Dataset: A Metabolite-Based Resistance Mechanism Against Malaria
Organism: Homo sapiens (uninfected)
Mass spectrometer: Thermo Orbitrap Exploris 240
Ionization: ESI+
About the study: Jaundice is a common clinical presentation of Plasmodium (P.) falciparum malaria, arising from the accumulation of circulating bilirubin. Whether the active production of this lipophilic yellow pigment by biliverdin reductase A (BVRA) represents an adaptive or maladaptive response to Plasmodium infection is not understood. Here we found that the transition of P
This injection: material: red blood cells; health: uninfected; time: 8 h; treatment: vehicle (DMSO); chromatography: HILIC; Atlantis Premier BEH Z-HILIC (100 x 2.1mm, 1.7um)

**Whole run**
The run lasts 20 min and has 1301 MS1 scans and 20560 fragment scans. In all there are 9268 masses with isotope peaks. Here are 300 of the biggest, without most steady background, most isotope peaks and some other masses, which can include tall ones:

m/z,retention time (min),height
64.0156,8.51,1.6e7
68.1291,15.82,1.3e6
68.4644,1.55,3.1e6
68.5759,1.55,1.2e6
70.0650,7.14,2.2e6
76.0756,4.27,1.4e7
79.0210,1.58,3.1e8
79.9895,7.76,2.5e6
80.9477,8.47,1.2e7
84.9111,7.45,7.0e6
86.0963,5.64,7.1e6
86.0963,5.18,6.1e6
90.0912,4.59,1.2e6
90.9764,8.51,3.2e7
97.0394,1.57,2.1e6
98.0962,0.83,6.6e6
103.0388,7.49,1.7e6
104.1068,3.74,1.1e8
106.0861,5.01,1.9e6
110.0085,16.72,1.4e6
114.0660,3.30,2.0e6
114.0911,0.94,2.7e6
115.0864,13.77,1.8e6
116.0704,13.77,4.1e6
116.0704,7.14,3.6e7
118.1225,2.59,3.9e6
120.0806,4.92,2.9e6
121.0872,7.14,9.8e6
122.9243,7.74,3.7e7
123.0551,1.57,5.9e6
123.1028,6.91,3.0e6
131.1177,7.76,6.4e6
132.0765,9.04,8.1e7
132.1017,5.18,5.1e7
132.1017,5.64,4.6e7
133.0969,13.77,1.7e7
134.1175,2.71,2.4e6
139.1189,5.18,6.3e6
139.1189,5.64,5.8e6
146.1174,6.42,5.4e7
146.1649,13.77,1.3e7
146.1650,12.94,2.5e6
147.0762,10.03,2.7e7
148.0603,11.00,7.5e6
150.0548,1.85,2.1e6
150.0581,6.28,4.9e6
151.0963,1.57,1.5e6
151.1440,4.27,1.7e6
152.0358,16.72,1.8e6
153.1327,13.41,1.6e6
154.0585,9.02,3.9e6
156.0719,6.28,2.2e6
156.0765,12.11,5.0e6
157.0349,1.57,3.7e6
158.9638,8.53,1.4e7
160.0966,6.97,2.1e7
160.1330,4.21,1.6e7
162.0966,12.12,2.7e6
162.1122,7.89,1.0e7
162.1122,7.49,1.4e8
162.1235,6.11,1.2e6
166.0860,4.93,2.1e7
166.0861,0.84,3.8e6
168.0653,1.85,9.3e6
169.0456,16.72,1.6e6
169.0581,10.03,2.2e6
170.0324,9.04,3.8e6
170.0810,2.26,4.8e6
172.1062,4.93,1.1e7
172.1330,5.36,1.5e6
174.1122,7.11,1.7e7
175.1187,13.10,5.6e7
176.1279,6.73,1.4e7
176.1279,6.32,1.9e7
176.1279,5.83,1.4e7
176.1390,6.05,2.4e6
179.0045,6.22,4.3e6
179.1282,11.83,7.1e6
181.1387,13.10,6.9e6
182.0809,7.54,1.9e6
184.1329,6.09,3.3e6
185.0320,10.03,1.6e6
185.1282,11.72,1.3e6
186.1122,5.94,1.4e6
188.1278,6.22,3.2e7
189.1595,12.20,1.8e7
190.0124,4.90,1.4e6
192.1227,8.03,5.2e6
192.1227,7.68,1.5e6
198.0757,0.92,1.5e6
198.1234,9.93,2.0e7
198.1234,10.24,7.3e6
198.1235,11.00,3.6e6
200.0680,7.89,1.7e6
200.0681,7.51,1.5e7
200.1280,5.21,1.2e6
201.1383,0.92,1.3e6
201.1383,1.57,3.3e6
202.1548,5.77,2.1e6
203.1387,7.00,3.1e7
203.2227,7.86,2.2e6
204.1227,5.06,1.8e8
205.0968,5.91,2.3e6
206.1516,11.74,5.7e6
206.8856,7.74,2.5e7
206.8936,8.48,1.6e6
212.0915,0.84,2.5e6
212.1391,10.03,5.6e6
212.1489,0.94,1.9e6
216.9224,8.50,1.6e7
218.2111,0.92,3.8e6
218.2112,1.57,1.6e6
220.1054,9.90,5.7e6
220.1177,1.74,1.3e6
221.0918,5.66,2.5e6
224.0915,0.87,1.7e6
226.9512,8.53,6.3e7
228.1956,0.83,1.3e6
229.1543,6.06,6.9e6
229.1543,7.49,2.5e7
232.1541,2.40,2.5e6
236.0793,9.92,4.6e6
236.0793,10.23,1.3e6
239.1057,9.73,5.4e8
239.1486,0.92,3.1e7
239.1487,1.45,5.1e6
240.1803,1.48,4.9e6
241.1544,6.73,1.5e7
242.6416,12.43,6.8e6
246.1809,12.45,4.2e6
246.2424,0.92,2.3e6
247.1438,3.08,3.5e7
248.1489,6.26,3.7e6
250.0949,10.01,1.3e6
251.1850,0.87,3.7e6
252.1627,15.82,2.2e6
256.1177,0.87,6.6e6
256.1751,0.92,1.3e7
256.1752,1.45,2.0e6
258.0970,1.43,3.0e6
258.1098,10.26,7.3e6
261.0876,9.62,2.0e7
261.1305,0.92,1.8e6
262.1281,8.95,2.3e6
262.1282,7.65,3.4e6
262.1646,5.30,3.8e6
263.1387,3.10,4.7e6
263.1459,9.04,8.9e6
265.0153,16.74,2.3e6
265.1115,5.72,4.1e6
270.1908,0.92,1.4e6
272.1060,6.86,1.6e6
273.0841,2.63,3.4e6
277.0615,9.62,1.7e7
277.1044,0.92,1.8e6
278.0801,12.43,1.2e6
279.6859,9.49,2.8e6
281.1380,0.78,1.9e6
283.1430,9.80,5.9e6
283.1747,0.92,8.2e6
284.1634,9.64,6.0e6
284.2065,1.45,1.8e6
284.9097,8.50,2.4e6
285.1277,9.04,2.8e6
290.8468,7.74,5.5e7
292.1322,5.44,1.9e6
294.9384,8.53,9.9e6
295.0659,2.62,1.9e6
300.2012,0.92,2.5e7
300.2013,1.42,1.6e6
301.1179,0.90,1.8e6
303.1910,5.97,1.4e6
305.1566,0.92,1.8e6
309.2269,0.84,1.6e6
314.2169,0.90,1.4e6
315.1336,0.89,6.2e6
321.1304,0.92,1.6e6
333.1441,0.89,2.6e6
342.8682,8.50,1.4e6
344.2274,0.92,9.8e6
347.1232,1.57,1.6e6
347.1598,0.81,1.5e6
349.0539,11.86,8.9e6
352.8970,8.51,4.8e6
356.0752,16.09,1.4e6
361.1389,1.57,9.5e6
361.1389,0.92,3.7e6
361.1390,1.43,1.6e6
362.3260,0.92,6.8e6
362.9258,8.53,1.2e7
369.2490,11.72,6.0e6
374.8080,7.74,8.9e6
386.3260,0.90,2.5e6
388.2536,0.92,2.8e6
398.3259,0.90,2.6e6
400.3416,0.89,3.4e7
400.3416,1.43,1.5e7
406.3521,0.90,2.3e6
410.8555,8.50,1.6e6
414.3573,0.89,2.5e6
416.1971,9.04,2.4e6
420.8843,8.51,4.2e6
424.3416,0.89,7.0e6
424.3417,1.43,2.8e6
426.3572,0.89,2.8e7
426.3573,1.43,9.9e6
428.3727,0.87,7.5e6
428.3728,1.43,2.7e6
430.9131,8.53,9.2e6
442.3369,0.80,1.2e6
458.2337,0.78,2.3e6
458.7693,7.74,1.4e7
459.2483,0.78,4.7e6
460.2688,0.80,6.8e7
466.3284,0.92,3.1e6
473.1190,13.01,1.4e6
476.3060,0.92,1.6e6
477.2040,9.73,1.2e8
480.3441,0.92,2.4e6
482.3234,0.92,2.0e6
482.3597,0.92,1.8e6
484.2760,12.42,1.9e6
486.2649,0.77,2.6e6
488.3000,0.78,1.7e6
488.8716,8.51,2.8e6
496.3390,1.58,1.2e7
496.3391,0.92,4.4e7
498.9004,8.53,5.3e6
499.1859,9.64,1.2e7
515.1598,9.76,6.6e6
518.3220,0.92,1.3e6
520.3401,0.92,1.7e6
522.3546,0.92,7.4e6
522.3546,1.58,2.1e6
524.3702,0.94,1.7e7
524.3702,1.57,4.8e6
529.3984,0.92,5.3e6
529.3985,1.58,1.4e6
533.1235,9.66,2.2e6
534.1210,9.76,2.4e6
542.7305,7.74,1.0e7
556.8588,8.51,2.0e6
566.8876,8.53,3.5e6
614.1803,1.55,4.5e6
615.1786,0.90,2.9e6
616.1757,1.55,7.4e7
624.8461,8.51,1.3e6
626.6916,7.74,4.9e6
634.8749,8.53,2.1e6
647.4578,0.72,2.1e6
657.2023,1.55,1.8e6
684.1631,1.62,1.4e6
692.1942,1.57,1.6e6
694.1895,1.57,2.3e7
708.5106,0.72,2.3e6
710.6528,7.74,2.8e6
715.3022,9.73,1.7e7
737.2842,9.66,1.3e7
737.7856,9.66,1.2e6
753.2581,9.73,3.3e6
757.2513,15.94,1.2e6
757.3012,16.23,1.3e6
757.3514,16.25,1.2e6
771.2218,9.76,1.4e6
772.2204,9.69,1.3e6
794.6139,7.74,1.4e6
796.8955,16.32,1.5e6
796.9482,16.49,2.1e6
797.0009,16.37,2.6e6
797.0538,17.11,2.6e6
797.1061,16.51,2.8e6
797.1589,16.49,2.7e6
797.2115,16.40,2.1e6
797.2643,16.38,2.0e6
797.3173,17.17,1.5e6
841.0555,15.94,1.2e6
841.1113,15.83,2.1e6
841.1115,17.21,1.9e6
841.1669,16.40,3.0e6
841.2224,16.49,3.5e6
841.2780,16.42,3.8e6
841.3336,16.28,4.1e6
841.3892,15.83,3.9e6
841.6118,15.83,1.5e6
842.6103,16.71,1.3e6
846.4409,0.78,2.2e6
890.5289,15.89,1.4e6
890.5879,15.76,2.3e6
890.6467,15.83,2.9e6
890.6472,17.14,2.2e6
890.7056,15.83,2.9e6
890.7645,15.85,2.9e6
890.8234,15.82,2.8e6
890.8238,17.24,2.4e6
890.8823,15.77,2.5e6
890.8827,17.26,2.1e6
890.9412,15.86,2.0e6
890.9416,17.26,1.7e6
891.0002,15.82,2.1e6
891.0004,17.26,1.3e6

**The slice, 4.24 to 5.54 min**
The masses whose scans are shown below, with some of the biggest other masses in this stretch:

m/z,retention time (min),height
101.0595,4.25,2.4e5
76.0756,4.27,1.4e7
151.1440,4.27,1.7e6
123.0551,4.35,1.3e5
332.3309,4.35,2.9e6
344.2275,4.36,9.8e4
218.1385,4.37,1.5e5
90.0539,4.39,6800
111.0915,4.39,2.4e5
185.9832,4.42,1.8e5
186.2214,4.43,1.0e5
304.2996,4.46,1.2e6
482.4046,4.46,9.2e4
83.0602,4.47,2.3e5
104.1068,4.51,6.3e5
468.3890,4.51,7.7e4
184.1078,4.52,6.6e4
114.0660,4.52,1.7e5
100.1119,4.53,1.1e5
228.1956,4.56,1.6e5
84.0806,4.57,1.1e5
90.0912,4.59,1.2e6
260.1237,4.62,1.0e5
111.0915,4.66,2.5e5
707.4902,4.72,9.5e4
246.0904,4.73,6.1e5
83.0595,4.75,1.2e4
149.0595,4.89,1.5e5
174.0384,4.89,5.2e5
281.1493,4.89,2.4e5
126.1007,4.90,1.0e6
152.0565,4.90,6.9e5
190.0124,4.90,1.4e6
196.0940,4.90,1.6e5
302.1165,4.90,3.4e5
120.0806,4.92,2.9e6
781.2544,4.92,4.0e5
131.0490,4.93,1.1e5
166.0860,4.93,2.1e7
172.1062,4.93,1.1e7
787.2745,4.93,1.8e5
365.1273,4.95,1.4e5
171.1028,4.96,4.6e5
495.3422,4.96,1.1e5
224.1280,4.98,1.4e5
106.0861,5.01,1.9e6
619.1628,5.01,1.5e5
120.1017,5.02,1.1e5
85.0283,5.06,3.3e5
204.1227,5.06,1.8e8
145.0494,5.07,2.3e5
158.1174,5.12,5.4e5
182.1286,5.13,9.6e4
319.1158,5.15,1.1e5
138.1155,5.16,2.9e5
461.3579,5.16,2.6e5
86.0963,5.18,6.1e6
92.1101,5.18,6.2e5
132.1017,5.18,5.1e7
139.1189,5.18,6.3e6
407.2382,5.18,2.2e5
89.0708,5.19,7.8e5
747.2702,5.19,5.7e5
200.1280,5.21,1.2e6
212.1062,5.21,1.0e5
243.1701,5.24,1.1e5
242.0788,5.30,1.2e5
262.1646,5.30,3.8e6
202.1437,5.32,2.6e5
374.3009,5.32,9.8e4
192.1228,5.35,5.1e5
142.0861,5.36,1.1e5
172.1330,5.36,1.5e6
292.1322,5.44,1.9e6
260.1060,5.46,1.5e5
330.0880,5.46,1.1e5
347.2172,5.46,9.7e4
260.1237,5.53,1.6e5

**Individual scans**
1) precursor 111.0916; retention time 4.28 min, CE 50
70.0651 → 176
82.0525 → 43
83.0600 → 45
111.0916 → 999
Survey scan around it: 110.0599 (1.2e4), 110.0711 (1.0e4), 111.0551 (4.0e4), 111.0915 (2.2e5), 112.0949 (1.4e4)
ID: Composition C6H11N2+; not identified further. (p = 1.00).
Peak formulas, by exact mass:
  70.0651: C4H8N+ (C2H3N lost)
  83.0600: C4H7N2+ (C2H4 lost)
  111.0916: C6H11N2+ (precursor)

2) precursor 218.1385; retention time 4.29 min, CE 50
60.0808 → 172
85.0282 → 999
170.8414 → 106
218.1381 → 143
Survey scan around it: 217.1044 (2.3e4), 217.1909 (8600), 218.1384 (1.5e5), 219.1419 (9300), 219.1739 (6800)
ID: Composition C10H20NO4+; not identified further. (p = 1.00).
Peak formulas, by exact mass:
  60.0808: C3H10N+ (C7H10O4 lost)
  85.0282: C4H5O2+ (C6H15NO2 lost)
  218.1381: C10H20NO4+ (precursor)

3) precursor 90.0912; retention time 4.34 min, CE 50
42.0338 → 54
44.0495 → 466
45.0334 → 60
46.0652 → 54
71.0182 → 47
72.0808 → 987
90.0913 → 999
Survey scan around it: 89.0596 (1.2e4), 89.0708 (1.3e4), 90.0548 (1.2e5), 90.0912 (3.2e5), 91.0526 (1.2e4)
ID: Likely formula C4H11NO ([M+H]+, ion C4H12NO+). (p = 0.92).
Possible structures for C4H11NO [M+H]+ (probability):
  Dimethylethanolamine, CN(C)CCO, p=40%
  4-Amino-1-butanol, NCCCCO, p=9%
  3-aminobutan-2-ol, CC(N)C(C)O, p=4%
  not listed, p=47%
Peak formulas, by exact mass:
  42.0338: C2H4N+
  44.0495: C2H6N+ (C2H6O lost)
  45.0334: C2H5O+ (C2H7N lost)
  46.0652: C2H8N+ (C2H4O lost)
  72.0808: C4H10N+ (H2O lost)
  90.0913: C4H12NO+ (precursor)

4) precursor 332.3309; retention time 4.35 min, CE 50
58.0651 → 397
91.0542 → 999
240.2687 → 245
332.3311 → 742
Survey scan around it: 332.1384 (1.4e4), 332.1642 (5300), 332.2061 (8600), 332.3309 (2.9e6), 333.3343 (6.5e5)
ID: Benzyl-dimethyl-tetradecylammonium, CCCCCCCCCCCCCC[N+](C)(C)Cc1ccccc1 or a close isomer (C23H42N, [M]+). (p = 0.97). Likely class: Benzene and substituted derivatives.
Peak formulas, by exact mass:
  58.0651: C3H8N+
  91.0542: C7H7+
  240.2687: C16H34N+ (C7H8 lost)
  332.3311: C23H42N+ (precursor)

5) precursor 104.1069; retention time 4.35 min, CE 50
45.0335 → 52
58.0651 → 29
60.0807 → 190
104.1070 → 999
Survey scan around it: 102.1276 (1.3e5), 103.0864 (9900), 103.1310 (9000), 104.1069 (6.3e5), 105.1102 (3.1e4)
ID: Choline, C[N+](C)(C)CCO; C5H14NO, [M]+. No standard was run. (p = 0.95). Likely class: Organonitrogen compounds.
Possible structures for C5H14NO [M]+ (probability):
  Choline, C[N+](C)(C)CCO, p=95%
  not listed, p=5%
Peak formulas, by exact mass:
  45.0335: C2H5O+ (C3H9N lost)
  58.0651: C3H8N+ dimethyliminium
  60.0807: C3H10N+ protonated trimethylamine
  104.1070: C5H14NO+ (precursor)

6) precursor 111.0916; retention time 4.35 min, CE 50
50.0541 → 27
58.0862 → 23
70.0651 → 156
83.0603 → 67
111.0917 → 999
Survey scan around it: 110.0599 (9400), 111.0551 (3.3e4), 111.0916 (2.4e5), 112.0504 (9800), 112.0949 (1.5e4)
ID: Composition C6H11N2+; not identified further. (p = 0.99).
Peak formulas, by exact mass:
  70.0651: C4H8N+ (C2H3N lost)
  83.0603: C4H7N2+ (C2H4 lost)
  111.0917: C6H11N2+ (precursor)

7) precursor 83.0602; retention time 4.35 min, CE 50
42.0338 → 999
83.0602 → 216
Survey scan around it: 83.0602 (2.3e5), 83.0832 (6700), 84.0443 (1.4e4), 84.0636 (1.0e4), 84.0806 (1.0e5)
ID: Composition C4H7N2+; not identified further. (p = 1.00).
Peak formulas, by exact mass:
  42.0338: C2H4N+ (C2H3N lost)
  83.0602: C4H7N2+ (precursor)

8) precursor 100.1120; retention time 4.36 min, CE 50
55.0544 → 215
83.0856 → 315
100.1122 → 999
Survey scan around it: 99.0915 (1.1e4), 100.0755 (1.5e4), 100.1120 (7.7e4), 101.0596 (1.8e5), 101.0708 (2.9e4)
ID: Composition C6H14N+; not identified further. (p = 1.00).
Peak formulas, by exact mass:
  55.0544: C4H7+ (C2H7N lost)
  83.0856: C6H11+ (NH3 lost)
  100.1122: C6H14N+ (precursor)

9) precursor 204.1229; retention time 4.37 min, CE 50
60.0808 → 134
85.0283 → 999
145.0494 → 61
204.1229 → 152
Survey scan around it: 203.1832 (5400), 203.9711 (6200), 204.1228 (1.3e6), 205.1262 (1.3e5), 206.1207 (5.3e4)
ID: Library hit: Acetylcarnitine; C9H17NO4; [M+H]+; CC(=O)OC(CC(=O)[O-])C[N+](C)(C)C. Lipid shorthand: CAR 2:0. (Lipids and lipid-like molecules > Fatty Acyls).
Peak formulas, by exact mass:
  60.0808: C3H10N+ protonated trimethylamine
  85.0283: C4H5O2+ acylcarnitine marker
  145.0494: C6H9O4+ (C3H9N lost)
  204.1229: C9H18NO4+ (precursor)

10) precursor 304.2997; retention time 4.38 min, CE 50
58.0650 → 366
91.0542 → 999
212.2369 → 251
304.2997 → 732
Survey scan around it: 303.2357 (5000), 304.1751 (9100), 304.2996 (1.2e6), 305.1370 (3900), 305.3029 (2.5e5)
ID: Composition C21H38N+; not identified further. (p = 1.00). Likely class: Benzene and substituted derivatives.
Peak formulas, by exact mass:
  58.0650: C3H8N+
  91.0542: C7H7+
  212.2369: C14H30N+ (C7H8 lost)
  304.2997: C21H38N+ (precursor)

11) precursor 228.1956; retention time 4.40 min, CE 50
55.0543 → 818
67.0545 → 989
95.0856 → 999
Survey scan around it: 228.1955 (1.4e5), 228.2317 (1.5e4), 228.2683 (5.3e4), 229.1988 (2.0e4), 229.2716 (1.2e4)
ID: Composition C13H26NO2+; not identified further. (p = 0.99).
Peak formulas, by exact mass:
  55.0543: C4H7+ (C9H19NO2 lost)
  67.0545: C5H7+ (C8H19NO2 lost)
  95.0856: C7H11+ (C6H15NO2 lost)

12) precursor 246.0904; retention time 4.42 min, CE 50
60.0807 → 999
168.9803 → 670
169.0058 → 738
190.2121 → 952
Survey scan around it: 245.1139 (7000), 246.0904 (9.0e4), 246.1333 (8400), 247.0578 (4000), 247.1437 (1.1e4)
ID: Composition C9H16N3O3S+; not identified further. (p = 0.97). Likely class: Carboxylic acids and derivatives. A better scan would help confirm this.
Possible structures for C9H15N3O3S [M+H]+ (probability):
  C[N+](C)(C)C(CC1NC(=S)NC1=O)C(=O)[O-] (in silico), p=7%
  C[N+](C)(C)C(C(=O)[O-])C(O)c1c[nH]c(=S)[nH]1, p=5%
  not listed, p=88%
Peak formulas, by exact mass:
  60.0807: C3H10N+ (C6H6N2O3S lost)
  169.0058: C6H5N2O2S+

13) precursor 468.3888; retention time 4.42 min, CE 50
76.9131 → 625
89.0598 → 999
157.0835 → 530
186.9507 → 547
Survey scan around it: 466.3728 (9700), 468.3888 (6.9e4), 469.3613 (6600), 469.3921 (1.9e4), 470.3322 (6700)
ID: Composition C24H54NO7+; not identified further. A better scan would help confirm this. Some main peaks are unassigned, so the spectrum may be mixed.

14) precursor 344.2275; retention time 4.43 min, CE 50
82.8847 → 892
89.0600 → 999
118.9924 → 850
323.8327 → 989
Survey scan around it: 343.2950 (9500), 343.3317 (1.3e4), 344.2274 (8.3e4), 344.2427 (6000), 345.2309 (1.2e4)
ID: Tentatively heptaethylene glycol, OCCOCCOCCOCCOCCOCCOCCO (C14H30O8, [M+NH4]+). Some main peaks are unassigned, so the spectrum may be mixed.

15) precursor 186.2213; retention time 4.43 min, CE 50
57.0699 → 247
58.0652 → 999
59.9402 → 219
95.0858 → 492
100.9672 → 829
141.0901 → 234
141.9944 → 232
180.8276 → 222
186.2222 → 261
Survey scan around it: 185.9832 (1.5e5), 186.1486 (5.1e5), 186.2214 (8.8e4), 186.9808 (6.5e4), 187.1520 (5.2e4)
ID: Composition C12H28N+; not identified further. The spectrum may be mixed.

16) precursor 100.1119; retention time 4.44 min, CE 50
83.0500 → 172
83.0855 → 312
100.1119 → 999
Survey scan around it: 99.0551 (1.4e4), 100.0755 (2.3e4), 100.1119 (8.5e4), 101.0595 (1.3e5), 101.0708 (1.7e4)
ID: Composition C6H14N+; not identified further. A better scan would help confirm this. (p = 0.98).
Peak formulas, by exact mass:
  83.0855: C6H11+ (NH3 lost)
  100.1119: C6H14N+ (precursor)

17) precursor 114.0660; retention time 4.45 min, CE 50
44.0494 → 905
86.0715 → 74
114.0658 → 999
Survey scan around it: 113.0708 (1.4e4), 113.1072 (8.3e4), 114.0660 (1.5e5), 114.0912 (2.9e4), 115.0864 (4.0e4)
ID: [M+H]+ of C4H7N3O, probably Creatinine, CN1CC(=O)NC1=N. (p = 0.85).
Possible structures for C4H7N3O [M+H]+ (probability):
  Creatinine, CN1CC(=O)NC1=N, p=85%
  not listed, p=15%
Peak formulas, by exact mass:
  44.0494: C2H6N+ (C2H2N2O lost)
  86.0715: C3H8N3+ (CO lost)
  114.0658: C4H8N3O+ (precursor)

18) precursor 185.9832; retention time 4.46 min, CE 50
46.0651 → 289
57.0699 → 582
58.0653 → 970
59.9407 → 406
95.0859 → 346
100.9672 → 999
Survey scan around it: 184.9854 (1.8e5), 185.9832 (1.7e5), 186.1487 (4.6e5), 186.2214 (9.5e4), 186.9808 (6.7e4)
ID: Reads as inorganic or metal-containing ion. A better scan would help confirm this. (p = 0.78) The spectrum may be mixed.

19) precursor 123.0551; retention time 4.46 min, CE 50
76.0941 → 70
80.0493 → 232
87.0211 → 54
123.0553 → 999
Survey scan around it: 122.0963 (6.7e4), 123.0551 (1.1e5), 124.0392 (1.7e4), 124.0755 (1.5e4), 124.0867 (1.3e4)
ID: Likely formula C6H6N2O ([M+H]+, ion C6H7N2O+). (p = 0.84).
Possible structures for C6H6N2O [M+H]+ (probability):
  Nicotinamide, NC(=O)c1cccnc1, p=43%
  Isonicotinamide, NC(=O)c1ccncc1, p=9%
  4H-pyrrolo[1,2-e][1,2,5]oxadiazine, C1=NOc2cccn2C1, p=5%
  not listed, p=43%
Peak formulas, by exact mass:
  80.0493: C5H6N+ (HNCO lost)
  123.0553: C6H7N2O+ (precursor)

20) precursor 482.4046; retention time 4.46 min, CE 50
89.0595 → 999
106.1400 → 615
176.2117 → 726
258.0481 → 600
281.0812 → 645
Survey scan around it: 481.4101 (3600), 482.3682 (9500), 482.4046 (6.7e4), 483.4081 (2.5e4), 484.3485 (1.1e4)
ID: Composition C25H56NO7+; not identified further. A better scan would help confirm this. Some main peaks are unassigned, so the spectrum may be mixed.

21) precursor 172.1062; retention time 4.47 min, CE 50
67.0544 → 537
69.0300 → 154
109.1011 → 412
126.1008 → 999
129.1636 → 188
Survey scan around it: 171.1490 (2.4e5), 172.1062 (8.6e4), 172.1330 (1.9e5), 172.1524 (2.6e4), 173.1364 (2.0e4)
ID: Losses from the precursor: CH2O2 to 126.1008. No formula scored well. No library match. The spectrum may be mixed.

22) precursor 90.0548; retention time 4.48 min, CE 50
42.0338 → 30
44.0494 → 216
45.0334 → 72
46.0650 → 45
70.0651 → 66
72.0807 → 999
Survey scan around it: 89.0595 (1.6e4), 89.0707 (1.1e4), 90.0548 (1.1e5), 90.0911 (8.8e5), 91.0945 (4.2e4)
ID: Likely formula C3H7NO2 ([M+H]+, ion C3H8NO2+). The spectrum may be mixed.

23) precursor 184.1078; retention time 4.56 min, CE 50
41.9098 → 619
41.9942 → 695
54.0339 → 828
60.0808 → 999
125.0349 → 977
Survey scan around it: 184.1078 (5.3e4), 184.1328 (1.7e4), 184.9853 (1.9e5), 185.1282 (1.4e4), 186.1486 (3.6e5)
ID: Composition C8H14N3O2+; not identified further. (p = 0.95).
Possible structures for C8H13N3O2 [M+H]+ (probability):
  5-[[ethyl(methyl)amino]methyl]-1H-pyrimidine-2,4-dione, CCN(C)Cc1c[nH]c(=O)[nH]c1=O, p=10%
  not listed, p=90%
Peak formulas, by exact mass:
  54.0339: C3H4N+ (C5H10N2O2 lost)
  60.0808: C3H10N+ (C5H4N2O2 lost)
  125.0349: C5H5N2O2+ (C3H9N lost)

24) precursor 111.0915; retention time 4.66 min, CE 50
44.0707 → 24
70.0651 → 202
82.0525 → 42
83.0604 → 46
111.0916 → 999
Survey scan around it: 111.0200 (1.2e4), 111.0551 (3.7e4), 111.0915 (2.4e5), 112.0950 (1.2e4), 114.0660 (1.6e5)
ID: Composition C6H11N2+; not identified further. (p = 1.00).
Peak formulas, by exact mass:
  70.0651: C4H8N+ (C2H3N lost)
  83.0604: C4H7N2+ (C2H4 lost)
  111.0916: C6H11N2+ (precursor)

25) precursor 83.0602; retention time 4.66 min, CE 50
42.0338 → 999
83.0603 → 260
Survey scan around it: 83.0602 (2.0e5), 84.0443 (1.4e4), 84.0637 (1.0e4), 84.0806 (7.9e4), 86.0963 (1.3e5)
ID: Composition C4H7N2+; not identified further. (p = 1.00).
Peak formulas, by exact mass:
  42.0338: C2H4N+ (C2H3N lost)
  83.0603: C4H7N2+ (precursor)

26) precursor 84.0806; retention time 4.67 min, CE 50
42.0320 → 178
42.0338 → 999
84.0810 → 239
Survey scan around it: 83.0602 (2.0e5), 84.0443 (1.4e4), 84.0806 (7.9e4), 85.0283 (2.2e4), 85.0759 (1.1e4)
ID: Composition C5H10N+; not identified further. May be an in-source fragment. (p = 0.98).
Peak formulas, by exact mass:
  42.0338: C2H4N+ (C3H6 lost)
  84.0810: C5H10N+ (precursor)

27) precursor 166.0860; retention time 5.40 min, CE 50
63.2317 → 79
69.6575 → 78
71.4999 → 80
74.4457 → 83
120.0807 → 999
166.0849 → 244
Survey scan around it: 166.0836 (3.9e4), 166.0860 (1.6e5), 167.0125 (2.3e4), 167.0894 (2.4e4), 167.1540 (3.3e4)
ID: Likely formula C9H11NO2 ([M+H]+, ion C9H12NO2+). A better scan would help confirm this. (p = 0.79).
Possible structures for C9H11NO2 [M+H]+ (probability):
  Phenylalanine, NC(Cc1ccccc1)C(=O)O, p=33%
  not listed, p=67%
Peak formulas, by exact mass:
  120.0807: C8H10N+ (CH2O2 lost)
  166.0849: C9H12NO2+ (precursor)

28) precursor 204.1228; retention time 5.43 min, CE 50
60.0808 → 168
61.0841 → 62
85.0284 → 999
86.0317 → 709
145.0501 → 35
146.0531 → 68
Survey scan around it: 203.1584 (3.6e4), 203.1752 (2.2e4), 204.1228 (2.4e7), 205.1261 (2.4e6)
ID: Composition C9H18NO4+; not identified further. (p = 1.00). Likely class: Fatty Acyls.
Peak formulas, by exact mass:
  60.0808: C3H10N+ (C6H8O4 lost)
  85.0284: C4H5O2+ (C5H13NO2 lost)

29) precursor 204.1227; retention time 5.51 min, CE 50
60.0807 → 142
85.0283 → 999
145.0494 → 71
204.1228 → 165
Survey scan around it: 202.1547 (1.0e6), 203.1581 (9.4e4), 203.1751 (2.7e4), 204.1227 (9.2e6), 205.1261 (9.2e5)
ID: Composition C9H18NO4+; not identified further. (p = 1.00). Likely class: Carboxylic acids and derivatives.
Peak formulas, by exact mass:
  60.0807: C3H10N+ (C6H8O4 lost)
  85.0283: C4H5O2+ (C5H13NO2 lost)
  145.0494: C6H9O4+ (C3H9N lost)
  204.1228: C9H18NO4+ (precursor)

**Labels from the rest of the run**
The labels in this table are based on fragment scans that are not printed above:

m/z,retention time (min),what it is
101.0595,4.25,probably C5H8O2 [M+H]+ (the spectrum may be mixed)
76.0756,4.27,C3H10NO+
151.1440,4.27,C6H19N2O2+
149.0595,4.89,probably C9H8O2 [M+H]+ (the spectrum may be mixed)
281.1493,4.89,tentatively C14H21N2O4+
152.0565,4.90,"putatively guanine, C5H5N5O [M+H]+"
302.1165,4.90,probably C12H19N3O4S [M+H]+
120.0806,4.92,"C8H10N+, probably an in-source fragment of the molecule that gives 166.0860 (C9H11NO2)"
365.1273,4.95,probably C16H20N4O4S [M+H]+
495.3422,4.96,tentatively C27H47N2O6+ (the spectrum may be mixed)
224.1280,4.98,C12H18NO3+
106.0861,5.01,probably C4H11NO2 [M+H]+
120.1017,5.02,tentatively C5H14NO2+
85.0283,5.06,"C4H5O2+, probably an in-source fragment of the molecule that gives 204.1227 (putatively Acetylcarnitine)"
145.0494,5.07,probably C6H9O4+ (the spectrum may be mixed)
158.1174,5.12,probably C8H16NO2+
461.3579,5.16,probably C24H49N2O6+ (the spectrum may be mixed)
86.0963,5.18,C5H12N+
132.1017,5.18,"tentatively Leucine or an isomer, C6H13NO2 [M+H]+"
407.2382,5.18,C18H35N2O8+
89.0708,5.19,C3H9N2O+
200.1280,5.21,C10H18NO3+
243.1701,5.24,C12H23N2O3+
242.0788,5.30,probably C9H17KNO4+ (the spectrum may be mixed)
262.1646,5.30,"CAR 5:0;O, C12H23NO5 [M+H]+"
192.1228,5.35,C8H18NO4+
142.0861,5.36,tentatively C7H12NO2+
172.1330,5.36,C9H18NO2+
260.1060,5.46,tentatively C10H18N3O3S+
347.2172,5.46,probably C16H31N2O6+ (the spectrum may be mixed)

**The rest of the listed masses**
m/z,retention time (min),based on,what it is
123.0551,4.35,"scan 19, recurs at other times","probably C6H6N2O [M+H]+ (perhaps background, or a peak's tail)"
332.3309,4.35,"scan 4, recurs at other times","Benzyl-dimethyl-tetradecylammonium or an isomer, C23H42N [M]+, usually a lab contaminant (perhaps background, or a peak's tail)"
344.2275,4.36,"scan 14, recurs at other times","tentatively heptaethylene glycol, C14H30O8 [M+NH4]+ (the spectrum may be mixed), usually a lab contaminant (perhaps background, or a peak's tail)"
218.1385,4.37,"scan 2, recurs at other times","C10H20NO4+ (perhaps background, or a peak's tail)"
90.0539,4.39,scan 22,probably C3H7NO2 [M+H]+ (the spectrum may be mixed)
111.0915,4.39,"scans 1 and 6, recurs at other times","C6H11N2+ (perhaps background, or a peak's tail)"
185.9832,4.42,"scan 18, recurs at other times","probably an inorganic or metal-containing ion (perhaps background, or a peak's tail)"
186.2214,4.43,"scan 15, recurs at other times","probably C12H28N+ (the spectrum may be mixed) (perhaps background, or a peak's tail)"
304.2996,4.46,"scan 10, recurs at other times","C21H38N+ (perhaps background, or a peak's tail)"
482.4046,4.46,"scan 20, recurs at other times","probably C25H56NO7+ (the spectrum may be mixed) (perhaps background, or a peak's tail)"
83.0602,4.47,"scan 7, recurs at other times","C4H7N2+ (perhaps background, or a peak's tail)"
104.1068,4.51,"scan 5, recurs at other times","Choline, C5H14NO [M]+ (perhaps background, or a peak's tail)"
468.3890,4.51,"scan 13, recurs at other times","probably C24H54NO7+ (the spectrum may be mixed) (perhaps background, or a peak's tail)"
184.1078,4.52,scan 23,C8H14N3O2+
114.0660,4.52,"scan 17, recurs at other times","likely Creatinine, C4H7N3O [M+H]+ (perhaps background, or a peak's tail)"
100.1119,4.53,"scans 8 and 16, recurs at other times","C6H14N+ (perhaps background, or a peak's tail)"
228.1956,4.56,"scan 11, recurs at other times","C13H26NO2+ (perhaps background, or a peak's tail)"
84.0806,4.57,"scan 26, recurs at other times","C5H10N+ (perhaps background, or a peak's tail)"
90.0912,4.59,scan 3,probably C4H11NO [M+H]+
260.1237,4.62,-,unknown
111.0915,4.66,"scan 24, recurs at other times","C6H11N2+ (perhaps background, or a peak's tail)"
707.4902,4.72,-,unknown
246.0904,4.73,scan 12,probably C9H16N3O3S+
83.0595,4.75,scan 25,C4H7N2+
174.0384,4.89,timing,probably [M+Na]+ of the molecule that gives 152.0565 (putatively guanine)
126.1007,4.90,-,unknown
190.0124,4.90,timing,probably [M+K]+ of the molecule that gives 152.0565 (putatively guanine)
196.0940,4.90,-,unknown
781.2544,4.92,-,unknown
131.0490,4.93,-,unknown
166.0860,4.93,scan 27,probably C9H11NO2 [M+H]+
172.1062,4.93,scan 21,unknown
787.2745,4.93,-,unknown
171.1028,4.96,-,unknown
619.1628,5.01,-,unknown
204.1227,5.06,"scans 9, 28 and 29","putatively Acetylcarnitine, C9H17NO4 [M+H]+"
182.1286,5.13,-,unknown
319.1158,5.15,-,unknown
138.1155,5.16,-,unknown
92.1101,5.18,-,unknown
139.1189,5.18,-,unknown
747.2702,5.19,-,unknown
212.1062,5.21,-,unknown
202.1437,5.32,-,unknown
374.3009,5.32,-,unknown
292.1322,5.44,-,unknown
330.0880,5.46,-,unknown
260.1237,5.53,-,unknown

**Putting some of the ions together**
- At 4.90 min, 3 masses probably come from one molecule, putatively guanine (C5H5N5O): 152.0565 [M+H]+, 174.0384 [M+Na]+ and 190.0124 [M+K]+.
- At 4.93 min, 2 masses probably come from one molecule, C9H11NO2: 166.0860 [M+H]+ and 120.0806 fragment.
- At 5.06 min, 2 masses probably come from one molecule, putatively Acetylcarnitine (C9H17NO4): 204.1227 [M+H]+ and 85.0283 fragment.